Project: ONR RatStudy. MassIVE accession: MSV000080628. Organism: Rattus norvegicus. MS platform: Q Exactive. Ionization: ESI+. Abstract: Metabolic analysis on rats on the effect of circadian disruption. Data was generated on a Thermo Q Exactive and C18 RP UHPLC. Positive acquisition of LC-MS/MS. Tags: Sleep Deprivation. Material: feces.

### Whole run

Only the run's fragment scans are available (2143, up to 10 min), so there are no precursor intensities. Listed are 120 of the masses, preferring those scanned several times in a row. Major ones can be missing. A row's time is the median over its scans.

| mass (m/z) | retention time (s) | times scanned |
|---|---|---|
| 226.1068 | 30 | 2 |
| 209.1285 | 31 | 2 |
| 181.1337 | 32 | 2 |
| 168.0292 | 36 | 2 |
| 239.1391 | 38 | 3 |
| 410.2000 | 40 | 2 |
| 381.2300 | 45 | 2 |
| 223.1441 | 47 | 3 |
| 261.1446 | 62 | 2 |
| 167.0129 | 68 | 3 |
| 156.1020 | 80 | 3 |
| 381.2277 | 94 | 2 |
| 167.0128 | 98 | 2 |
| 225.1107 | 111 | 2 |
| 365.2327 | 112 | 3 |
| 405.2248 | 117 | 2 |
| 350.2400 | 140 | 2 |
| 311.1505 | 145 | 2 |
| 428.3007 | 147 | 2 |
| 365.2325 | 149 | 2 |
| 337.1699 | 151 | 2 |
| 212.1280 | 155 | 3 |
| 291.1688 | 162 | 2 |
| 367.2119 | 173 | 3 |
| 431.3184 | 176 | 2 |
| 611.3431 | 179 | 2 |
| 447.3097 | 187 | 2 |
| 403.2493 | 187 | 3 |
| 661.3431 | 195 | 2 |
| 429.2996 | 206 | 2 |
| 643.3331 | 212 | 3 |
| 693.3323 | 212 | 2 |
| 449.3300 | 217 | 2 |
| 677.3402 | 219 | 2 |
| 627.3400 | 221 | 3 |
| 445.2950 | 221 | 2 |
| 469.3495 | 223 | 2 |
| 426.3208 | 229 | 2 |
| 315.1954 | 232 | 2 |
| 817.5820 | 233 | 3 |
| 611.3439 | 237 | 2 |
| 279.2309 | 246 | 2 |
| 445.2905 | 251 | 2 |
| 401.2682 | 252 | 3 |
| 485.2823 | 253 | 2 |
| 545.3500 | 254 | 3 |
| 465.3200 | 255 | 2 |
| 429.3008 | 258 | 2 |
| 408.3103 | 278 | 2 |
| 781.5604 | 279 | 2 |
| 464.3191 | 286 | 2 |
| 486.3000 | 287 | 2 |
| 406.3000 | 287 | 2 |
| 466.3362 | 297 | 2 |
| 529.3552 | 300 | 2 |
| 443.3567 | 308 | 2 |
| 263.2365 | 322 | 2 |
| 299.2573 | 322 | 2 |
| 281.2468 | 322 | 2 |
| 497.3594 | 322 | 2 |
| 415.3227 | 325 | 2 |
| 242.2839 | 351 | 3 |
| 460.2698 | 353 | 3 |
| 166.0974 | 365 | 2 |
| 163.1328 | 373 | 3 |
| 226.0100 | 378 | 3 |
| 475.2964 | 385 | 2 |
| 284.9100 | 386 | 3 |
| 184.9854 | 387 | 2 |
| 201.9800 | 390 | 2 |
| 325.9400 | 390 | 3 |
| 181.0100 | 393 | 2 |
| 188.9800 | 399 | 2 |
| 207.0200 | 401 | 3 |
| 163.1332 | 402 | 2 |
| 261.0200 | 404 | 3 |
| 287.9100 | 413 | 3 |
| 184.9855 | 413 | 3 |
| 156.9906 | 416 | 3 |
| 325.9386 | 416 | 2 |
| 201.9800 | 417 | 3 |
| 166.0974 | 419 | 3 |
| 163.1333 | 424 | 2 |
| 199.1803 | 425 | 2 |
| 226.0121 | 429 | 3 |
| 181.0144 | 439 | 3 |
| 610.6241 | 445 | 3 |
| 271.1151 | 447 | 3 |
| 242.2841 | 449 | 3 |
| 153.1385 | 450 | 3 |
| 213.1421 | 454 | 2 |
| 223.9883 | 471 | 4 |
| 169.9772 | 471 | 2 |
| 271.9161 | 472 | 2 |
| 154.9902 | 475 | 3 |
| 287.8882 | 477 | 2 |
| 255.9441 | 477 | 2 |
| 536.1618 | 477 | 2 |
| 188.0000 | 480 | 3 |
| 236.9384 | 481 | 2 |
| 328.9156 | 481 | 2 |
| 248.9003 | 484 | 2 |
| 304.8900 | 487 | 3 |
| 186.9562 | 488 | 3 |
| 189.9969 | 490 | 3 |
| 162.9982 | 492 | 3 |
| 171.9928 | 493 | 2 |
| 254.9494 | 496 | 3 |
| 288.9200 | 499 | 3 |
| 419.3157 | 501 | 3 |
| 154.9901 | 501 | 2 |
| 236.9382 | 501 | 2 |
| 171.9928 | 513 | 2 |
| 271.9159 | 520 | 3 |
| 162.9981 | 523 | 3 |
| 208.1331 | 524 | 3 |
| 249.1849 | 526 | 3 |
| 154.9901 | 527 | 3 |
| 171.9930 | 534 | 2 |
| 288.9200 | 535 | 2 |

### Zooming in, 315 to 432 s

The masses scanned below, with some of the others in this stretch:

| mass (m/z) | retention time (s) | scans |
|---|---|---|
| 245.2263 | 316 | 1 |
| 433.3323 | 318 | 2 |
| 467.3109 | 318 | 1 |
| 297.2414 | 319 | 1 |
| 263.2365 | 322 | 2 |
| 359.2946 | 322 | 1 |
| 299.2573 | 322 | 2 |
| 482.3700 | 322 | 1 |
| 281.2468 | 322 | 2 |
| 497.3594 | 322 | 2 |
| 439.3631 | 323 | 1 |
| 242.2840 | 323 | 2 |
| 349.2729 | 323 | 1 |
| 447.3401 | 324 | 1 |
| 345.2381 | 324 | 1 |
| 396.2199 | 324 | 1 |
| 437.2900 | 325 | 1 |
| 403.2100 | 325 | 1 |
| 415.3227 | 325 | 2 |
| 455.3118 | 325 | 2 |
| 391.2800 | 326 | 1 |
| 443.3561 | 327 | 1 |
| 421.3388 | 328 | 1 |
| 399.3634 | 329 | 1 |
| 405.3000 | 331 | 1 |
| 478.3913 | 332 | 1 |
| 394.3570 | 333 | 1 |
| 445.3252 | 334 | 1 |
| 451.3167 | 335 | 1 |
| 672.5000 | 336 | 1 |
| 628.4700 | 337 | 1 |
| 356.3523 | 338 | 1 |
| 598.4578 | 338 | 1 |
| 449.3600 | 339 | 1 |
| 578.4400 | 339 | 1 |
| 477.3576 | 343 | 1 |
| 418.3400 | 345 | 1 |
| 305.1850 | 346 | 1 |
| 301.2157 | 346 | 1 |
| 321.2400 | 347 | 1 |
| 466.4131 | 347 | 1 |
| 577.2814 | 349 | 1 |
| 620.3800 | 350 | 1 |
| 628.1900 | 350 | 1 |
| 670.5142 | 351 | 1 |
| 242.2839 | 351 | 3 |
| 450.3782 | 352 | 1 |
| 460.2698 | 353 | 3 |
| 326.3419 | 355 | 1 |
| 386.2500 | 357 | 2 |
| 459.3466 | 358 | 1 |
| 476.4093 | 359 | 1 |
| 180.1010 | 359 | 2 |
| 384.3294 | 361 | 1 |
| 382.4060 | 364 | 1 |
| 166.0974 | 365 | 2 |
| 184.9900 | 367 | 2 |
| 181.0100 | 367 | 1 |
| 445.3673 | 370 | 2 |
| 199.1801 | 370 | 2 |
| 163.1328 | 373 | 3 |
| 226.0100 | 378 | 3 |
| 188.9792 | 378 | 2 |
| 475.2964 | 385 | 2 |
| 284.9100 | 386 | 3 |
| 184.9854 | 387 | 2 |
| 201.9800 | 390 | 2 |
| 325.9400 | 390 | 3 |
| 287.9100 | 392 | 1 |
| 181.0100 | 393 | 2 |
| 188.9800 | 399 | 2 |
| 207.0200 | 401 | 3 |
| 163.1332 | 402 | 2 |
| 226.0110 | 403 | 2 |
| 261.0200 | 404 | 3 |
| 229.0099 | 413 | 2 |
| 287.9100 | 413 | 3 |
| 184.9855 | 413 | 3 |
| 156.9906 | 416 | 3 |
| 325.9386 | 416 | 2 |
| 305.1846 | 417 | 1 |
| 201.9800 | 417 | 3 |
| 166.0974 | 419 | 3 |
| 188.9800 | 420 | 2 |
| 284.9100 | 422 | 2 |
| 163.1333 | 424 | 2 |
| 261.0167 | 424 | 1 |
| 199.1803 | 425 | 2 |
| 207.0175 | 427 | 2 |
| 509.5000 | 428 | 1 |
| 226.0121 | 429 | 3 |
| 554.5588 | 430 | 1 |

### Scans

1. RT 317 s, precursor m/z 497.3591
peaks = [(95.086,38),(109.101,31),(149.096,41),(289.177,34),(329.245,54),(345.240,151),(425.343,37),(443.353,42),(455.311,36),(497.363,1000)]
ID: Tentative composition C30H50NaO4+. A better scan would help confirm this. (p = 0.69).
Peaks:
- 95.086: C7H11+
- 109.101: C8H13+
- 149.096: C10H13O+
- 289.177: C16H26NaO3+
- 329.245: C20H34NaO2+
- 425.343: C29H45O2+
- 443.353: C29H47O3+ (loss of CH3NaO)
- 455.311: C27H44NaO4+ (loss of C3H6)
- 497.363: C30H50NaO4+ precursor

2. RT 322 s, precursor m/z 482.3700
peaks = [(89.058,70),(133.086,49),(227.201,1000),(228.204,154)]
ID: Likely formula C24H48O8 ([M+NH4]+, ion C24H52NO8+). A better scan would help confirm this. (p = 0.80).
Possible structures for C24H48O8 [M+NH4]+ (probability):
- 0.38 CCCCCCCCCCCC(=O)OCCOCCOCCOCCOCCOCCO
- 0.62 none of these
Peaks:
- 133.086: C6H13O3+
- 227.201: C14H27O2+

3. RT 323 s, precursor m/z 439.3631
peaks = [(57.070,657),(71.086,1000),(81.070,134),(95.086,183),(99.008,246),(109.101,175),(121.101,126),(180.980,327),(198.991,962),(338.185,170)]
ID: Small ions: 121.101 C9H13+, 109.101 C8H13+, 99.008 C4H3O3+, 95.086 C7H11+, 81.070 C6H9+, 71.086 C5H11+, 57.070 C4H9+. No confident formula. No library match.

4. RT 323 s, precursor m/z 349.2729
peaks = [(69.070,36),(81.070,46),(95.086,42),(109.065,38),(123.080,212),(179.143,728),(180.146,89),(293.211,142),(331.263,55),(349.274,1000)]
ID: [M+H]+ of C22H36O3; a weak lead is 12,15-Epoxy-13,14-dimethyleicosa-10,12,14-trienoic acid, CCCCCc1oc(C=CCCCCCCCCC(=O)O)c(C)c1C or something close to it. (p = 0.53).
Peaks:
- 69.070: C5H9+
- 81.070: C6H9+
- 95.086: C7H11+
- 109.065: C7H9O+
- 123.080: C8H11O+
- 179.143: C12H19O+
- 293.211: C18H29O3+ (loss of C4H8)
- 331.263: C22H35O2+ (loss of H2O)
- 349.274: C22H37O3+ precursor

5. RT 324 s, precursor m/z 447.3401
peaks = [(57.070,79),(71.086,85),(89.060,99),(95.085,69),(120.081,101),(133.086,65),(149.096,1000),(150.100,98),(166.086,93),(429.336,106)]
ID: Small ions: 120.081 C8H10N+, 95.085 C7H11+, 89.060 C4H9O2+, 71.086 C5H11+, 57.070 C4H9+. Ranked ion formulas (unconfirmed): C23H47N2O6+ 0.10. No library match.

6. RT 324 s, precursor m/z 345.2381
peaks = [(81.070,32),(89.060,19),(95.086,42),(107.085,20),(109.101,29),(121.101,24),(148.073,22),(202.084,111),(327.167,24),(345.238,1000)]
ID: Small ions: 121.101 C9H13+, 109.101 C8H13+, 107.085 C8H11+, 95.086 C7H11+, 89.060 C4H9O2+, 81.070 C6H9+. Often a marker: 89.060 (polyethylene glycol unit); isomers are possible. Ranked ion formulas (unconfirmed): C17H33N2O5+ 0.27. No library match.

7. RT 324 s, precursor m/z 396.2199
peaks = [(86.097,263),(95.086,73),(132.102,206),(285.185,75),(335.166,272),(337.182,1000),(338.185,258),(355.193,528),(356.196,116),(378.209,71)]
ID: Tentative composition C21H34NO4S+. A better scan would help confirm this. (p = 0.76).
Peaks:
- 86.097: C5H12N+
- 95.086: C7H11+
- 132.102: C6H14NO2+
- 285.185: C19H25O2+
- 335.166: C19H27O3S+ (loss of C2H7NO)
- 337.182: C19H29O3S+ (loss of C2H5NO)
- 355.193: C19H31O4S+ (loss of C2H3N)
- 378.209: C21H32NO3S+ (loss of H2O)

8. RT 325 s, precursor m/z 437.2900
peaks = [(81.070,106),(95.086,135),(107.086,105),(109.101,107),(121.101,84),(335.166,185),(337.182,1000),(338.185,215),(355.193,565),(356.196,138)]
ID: Tentative composition C25H41O6+. Some main peaks are unassigned, so the spectrum may be mixed.

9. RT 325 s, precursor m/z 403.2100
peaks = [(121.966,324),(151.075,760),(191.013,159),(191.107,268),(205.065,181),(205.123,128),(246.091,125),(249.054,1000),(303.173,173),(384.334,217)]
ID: Reads as metal adduct ion. (p = 0.51)

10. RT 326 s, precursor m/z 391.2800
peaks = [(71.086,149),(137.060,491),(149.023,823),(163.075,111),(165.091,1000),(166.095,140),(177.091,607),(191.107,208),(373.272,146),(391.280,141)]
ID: Small ions: 71.086 C5H11+. No confident formula. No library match.

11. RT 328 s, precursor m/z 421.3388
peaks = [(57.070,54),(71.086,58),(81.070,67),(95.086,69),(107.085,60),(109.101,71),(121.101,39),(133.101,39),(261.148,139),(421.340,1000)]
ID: Likely formula C23H46N2O3 ([M+Na]+, ion C23H46N2NaO3+). Another ion of the same compound would help confirm this. (p = 0.79).
Peaks:
- 57.070: C4H9+
- 71.086: C5H11+
- 81.070: C6H9+
- 95.086: C7H11+
- 107.085: C8H11+
- 109.101: C8H13+
- 121.101: C9H13+
- 133.101: C10H13+
- 421.340: C23H46N2NaO3+ precursor

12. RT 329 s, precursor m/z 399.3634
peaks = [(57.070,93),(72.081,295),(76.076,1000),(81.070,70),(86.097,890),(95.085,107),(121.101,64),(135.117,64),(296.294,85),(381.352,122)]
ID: Losses from the precursor: H2O to 381.352. Small ions: 135.117 C10H15+, 121.101 C9H13+, 95.085 C7H11+, 86.097 C5H12N+, 81.070 C6H9+, 76.076 C3H10NO+, 72.081 C4H10N+, 57.070 C4H9+. Often a marker: 86.097 (leucine or isoleucine immonium); isomers are possible. No confident formula. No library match.

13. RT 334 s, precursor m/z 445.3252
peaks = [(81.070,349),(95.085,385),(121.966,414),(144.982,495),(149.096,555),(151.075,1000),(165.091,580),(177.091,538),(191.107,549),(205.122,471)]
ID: Small ions: 95.085 C7H11+, 81.070 C6H9+. Ranked ion formulas (unconfirmed): C23H45N2O6+ 0.10. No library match.

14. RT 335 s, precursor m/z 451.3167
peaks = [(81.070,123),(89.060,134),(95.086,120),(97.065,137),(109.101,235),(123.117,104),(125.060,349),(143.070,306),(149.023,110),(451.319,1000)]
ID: Small ions: 123.117 C9H15+, 109.101 C8H13+, 95.086 C7H11+, 89.060 C4H9O2+, 81.070 C6H9+. Often a marker: 89.060 (polyethylene glycol unit); isomers are possible. Ranked ion formulas (unconfirmed): C25H43N2O5+ 0.47; C23H48O6P+ 0.16. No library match.

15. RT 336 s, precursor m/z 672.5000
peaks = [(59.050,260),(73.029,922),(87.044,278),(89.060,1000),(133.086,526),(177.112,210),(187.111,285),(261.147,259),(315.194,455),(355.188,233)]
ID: Small ions: 89.060 C4H9O2+, 87.044 C4H7O2+, 73.029 C3H5O2+, 59.050 C3H7O+. Often a marker: 89.060 (polyethylene glycol unit); isomers are possible. No confident formula. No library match.

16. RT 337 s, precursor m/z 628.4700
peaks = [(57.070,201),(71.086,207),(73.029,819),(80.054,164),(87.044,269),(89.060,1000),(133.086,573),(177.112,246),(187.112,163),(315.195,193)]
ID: Small ions: 89.060 C4H9O2+, 87.044 C4H7O2+, 73.029 C3H5O2+, 71.086 C5H11+, 57.070 C4H9+. Often a marker: 89.060 (polyethylene glycol unit); isomers are possible. No confident formula. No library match.

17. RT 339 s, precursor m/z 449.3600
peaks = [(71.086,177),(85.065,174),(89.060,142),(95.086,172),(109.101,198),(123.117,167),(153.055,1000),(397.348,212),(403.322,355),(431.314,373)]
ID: Small ions: 123.117 C9H15+, 109.101 C8H13+, 95.086 C7H11+, 89.060 C4H9O2+, 71.086 C5H11+. No confident formula. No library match.

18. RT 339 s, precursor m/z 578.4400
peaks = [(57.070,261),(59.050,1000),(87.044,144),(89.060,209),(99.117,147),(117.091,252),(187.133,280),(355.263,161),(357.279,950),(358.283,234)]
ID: Small ions: 99.117 C7H15+, 89.060 C4H9O2+, 87.044 C4H7O2+, 59.050 C3H7O+, 57.070 C4H9+. Often a marker: 89.060 (polyethylene glycol unit); isomers are possible. No confident formula. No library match.

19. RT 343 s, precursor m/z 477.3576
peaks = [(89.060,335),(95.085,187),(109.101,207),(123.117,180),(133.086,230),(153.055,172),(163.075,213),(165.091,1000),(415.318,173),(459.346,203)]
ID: Likely formula C29H48O5 ([M+H]+, ion C29H49O5+). (p = 0.89).
Possible structures for C29H48O5 [M+H]+ (probability):
- 0.09 Cc1c(C)c2c(c(C)c1O)CCC(C)(CCCC(C)CCCC(C)(O)CCCC(C)C(=O)O)O2 (in silico)
- 0.07 CC1=C(C)C(=O)C(CCC(C)(O)CCCC(C)CCCC(C)CCCC(C)C(=O)O)=C(C)C1=O
- 0.03 Cc1c(C)c2c(c(C)c1O)CCC(C)(CCCC(C)CCCC(C)CCCC(C)(O)C(=O)O)O2 (in silico)
- 0.81 none of these
Peaks:
- 95.085: C7H11+
- 109.101: C8H13+
- 123.117: C9H15+
- 153.055: C8H9O3+
- 163.075: C10H11O2+
- 165.091: C10H13O2+
- 459.346: C29H47O4+ (loss of H2O)

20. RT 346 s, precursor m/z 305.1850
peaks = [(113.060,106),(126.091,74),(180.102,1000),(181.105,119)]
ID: Ranked ion formulas (unconfirmed): C17H25N2O3+ 0.73. The first would be C17H24N2O3 as [M+H]+. Assuming C17H25N2O3+: fragment formulas: 180.102 C10H14NO2+, 126.091 C7H12NO+, 113.060 C6H9O2+. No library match.

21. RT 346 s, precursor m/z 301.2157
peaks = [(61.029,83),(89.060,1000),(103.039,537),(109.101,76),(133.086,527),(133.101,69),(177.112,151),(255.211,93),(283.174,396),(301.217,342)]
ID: [M+H]+ of C20H28O2; best candidate, uncertain: dehydroabietic acid, CC(C)c1ccc2c(c1)CCC1C(C)(C(=O)O)CCCC21C. Some main peaks are unassigned, so the spectrum may be mixed.

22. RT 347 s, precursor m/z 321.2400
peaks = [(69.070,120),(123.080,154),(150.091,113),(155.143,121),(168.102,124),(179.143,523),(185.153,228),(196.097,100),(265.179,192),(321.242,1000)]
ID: Tentative composition C20H33O3+. The call may need more than this one scan. (p = 0.72).
Peaks:
- 69.070: C5H9+
- 123.080: C8H11O+
- 155.143: C10H19O+
- 179.143: C12H19O+
- 185.153: C11H21O2+
- 265.179: C16H25O3+ (loss of C4H8)
- 321.242: C20H33O3+ precursor

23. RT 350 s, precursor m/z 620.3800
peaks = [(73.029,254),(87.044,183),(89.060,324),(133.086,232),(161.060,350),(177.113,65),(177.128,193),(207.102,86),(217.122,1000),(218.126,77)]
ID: Small ions: 89.060 C4H9O2+, 87.044 C4H7O2+, 73.029 C3H5O2+. Often a marker: 89.060 (polyethylene glycol unit); isomers are possible. Ranked ion formulas (unconfirmed): C34H54NO9+ 0.38. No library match.

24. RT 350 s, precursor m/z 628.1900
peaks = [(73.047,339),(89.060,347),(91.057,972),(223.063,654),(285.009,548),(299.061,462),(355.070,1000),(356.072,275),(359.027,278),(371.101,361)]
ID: Reads as siloxane background ion. (p = 0.95)

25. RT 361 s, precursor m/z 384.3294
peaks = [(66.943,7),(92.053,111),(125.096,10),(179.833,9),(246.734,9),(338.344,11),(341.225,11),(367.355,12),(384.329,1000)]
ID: Small ions: 125.096 C8H13O+. Ranked ion formulas (unconfirmed): C23H46NOS+ 0.15. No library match.

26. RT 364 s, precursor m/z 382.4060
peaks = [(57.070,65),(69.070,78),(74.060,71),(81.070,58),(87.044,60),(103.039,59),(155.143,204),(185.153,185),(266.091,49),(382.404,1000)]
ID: Tentative composition C25H52NO+. The call may need more than this one scan. (p = 0.67).
Possible structures for C25H51NO [M+H]+ (probability):
- 0.42 N-docosyl-N-methylacetamide, CCCCCCCCCCCCCCCCCCCCCCN(C)C(C)=O
- 0.58 none of these
Peaks:
- 57.070: C4H9+
- 69.070: C5H9+
- 74.060: C3H8NO+
- 81.070: C6H9+
- 155.143: C10H19O+
- 382.404: C25H52NO+ precursor

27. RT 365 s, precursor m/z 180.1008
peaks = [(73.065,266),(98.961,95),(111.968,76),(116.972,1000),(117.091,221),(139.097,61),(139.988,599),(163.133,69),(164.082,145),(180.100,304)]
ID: Tentative composition C10H14NO2+. The call may need more than this one scan. Some main peaks are unassigned, so the spectrum may be mixed.

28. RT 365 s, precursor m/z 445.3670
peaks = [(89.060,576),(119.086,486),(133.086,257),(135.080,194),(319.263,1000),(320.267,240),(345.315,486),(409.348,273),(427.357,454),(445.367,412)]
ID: Likely formula C29H48O3 ([M+H]+, ion C29H49O3+). (p = 0.73).
Peaks:
- 119.086: C9H11+
- 135.080: C9H11O+
- 319.263: C21H35O2+
- 345.315: C24H41O+
- 409.348: C29H45O+ (loss of 2 H2O)
- 427.357: C29H47O2+ (loss of H2O)
- 445.367: C29H49O3+ precursor

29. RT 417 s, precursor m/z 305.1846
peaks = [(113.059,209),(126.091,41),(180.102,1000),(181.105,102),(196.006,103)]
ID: Ranked ion formulas (unconfirmed): C17H25N2O3+ 0.14. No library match.

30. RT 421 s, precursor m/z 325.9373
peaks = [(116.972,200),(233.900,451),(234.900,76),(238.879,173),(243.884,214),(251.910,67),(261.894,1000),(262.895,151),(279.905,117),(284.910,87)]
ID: Reads as inorganic or metal-containing ion. (p = 0.80)

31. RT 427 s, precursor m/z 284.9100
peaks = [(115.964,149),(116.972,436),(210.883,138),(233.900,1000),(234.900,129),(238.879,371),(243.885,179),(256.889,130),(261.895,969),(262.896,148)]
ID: Reads as inorganic or metal-containing ion. (p = 0.80)

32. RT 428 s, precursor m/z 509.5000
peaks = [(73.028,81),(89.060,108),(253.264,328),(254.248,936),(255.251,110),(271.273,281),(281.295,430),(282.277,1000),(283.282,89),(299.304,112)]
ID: [M+H]+ of C32H64N2O2; probably N-[2-(tetradecanoylamino)ethyl]hexadecanamide, CCCCCCCCCCCCCCCC(=O)NCCNC(=O)CCCCCCCCCCCCC or a near isomer. (p = 0.78).
Peaks:
- 73.028: C3H5O2+
- 253.264: C16H33N2+
- 254.248: C16H32NO+
- 271.273: C16H35N2O+
- 281.295: C18H37N2+
- 282.277: C18H36NO+
- 299.304: C18H39N2O+

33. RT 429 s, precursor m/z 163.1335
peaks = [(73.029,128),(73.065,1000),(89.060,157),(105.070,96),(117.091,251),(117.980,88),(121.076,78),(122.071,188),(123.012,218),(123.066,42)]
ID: [M+H]+ of C8H18O3; best candidate, uncertain: Diethylene glycol diethyl ether, CCOCCOCCOCC. (p = 0.69).
Possible structures for C8H18O3 [M+H]+ (probability):
- 0.69 Diethylene glycol diethyl ether, CCOCCOCCOCC
- 0.31 none of these
Peaks:
- 73.029: C3H5O2+
- 73.065: C4H9O+ (loss of C4H10O2)
- 89.060: C4H9O2+ (loss of C4H10O)
- 117.091: C6H13O2+ (loss of C2H6O)

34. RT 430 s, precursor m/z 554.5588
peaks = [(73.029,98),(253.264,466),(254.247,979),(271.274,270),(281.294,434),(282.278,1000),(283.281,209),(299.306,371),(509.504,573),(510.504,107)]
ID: Small ions: 73.029 C3H5O2+. Ranked ion formulas (unconfirmed): C34H72N3O2+ 0.10. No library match.

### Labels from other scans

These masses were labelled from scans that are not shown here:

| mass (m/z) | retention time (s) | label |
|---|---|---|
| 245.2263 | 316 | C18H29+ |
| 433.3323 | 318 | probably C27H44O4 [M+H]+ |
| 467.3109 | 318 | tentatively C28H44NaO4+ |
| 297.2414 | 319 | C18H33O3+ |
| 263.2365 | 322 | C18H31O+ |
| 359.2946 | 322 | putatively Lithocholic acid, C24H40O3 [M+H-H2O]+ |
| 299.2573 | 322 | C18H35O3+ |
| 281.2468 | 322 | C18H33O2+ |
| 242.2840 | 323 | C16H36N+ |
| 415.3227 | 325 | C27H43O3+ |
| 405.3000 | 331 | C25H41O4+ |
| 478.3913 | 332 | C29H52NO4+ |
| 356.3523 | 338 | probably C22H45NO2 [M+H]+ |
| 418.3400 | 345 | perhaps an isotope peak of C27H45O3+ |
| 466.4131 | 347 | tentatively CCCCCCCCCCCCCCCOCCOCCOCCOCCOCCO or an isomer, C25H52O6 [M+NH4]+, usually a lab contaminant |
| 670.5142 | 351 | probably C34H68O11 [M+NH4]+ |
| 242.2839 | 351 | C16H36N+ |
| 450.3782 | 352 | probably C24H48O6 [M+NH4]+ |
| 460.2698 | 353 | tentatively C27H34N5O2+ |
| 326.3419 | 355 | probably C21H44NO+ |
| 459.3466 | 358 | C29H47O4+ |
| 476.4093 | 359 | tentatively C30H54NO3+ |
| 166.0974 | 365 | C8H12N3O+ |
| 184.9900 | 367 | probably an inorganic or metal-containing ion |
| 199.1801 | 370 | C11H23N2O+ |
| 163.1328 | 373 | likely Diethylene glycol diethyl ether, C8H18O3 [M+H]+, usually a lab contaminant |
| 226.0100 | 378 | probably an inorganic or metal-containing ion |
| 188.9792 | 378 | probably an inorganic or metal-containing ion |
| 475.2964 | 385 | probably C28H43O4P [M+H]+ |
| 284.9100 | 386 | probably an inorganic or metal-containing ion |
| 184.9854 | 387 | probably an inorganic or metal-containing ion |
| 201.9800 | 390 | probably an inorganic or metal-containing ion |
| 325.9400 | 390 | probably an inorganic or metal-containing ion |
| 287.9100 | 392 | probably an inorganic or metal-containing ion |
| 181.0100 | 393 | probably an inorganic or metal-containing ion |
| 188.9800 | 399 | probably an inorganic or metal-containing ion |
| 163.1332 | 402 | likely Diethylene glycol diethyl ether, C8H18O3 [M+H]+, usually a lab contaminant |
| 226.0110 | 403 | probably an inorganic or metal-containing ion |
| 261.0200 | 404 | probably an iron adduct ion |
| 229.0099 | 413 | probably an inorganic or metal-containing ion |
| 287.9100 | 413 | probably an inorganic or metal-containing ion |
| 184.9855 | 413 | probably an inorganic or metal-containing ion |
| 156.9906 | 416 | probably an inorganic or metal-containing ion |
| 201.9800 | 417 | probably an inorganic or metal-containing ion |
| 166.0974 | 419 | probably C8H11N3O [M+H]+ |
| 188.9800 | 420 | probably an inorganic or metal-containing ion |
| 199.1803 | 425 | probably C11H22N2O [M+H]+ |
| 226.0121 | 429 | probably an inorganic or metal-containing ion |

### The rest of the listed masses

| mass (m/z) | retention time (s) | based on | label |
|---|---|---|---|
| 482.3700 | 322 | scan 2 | probably C24H48O8 [M+NH4]+ |
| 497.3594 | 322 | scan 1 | tentatively C30H50NaO4+ |
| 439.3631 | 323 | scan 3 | unlabelled |
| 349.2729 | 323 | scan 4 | tentatively 12,15-Epoxy-13,14-dimethyleicosa-10,12,14-trienoic acid or an isomer, C22H36O3 [M+H]+ |
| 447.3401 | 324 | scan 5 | unlabelled |
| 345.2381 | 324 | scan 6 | unlabelled |
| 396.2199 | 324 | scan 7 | tentatively C21H34NO4S+ |
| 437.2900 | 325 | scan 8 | tentatively C25H41O6+ (the spectrum may be mixed) |
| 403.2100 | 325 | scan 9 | probably a metal adduct ion |
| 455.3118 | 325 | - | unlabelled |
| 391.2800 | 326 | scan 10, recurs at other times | unlabelled (perhaps background, or a peak's tail) |
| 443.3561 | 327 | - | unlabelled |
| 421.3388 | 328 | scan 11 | probably C23H46N2O3 [M+Na]+ |
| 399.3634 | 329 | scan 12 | unlabelled |
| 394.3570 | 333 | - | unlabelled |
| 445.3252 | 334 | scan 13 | unlabelled |
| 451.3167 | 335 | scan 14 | unlabelled |
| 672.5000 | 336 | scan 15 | unlabelled |
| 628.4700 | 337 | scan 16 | unlabelled |
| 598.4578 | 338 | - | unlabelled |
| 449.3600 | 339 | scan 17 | unlabelled |
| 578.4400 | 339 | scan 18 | unlabelled |
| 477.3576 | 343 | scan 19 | probably C29H48O5 [M+H]+ |
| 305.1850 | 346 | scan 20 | unlabelled |
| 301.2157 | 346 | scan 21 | tentatively dehydroabietic acid, C20H28O2 [M+H]+ (the spectrum may be mixed) |
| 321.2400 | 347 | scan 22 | tentatively C20H33O3+ |
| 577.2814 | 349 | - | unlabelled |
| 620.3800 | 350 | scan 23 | unlabelled |
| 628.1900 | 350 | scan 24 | probably a siloxane background ion |
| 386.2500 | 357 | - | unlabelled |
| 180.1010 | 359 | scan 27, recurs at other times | tentatively C10H14NO2+ (the spectrum may be mixed) (perhaps background, or a peak's tail) |
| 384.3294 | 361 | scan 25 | unlabelled |
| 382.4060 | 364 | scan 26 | tentatively C25H52NO+ |
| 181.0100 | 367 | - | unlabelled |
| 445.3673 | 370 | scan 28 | probably C29H48O3 [M+H]+ |
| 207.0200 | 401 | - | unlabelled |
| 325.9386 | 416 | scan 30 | probably an inorganic or metal-containing ion |
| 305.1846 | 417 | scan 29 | unlabelled |
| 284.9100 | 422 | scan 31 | probably an inorganic or metal-containing ion |
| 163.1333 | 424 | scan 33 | tentatively Diethylene glycol diethyl ether, C8H18O3 [M+H]+, usually a lab contaminant |
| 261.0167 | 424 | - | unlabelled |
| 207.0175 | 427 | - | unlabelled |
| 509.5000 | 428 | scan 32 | likely N-[2-(tetradecanoylamino)ethyl]hexadecanamide or an isomer, C32H64N2O2 [M+H]+, usually a lab contaminant |
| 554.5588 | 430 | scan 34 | unlabelled |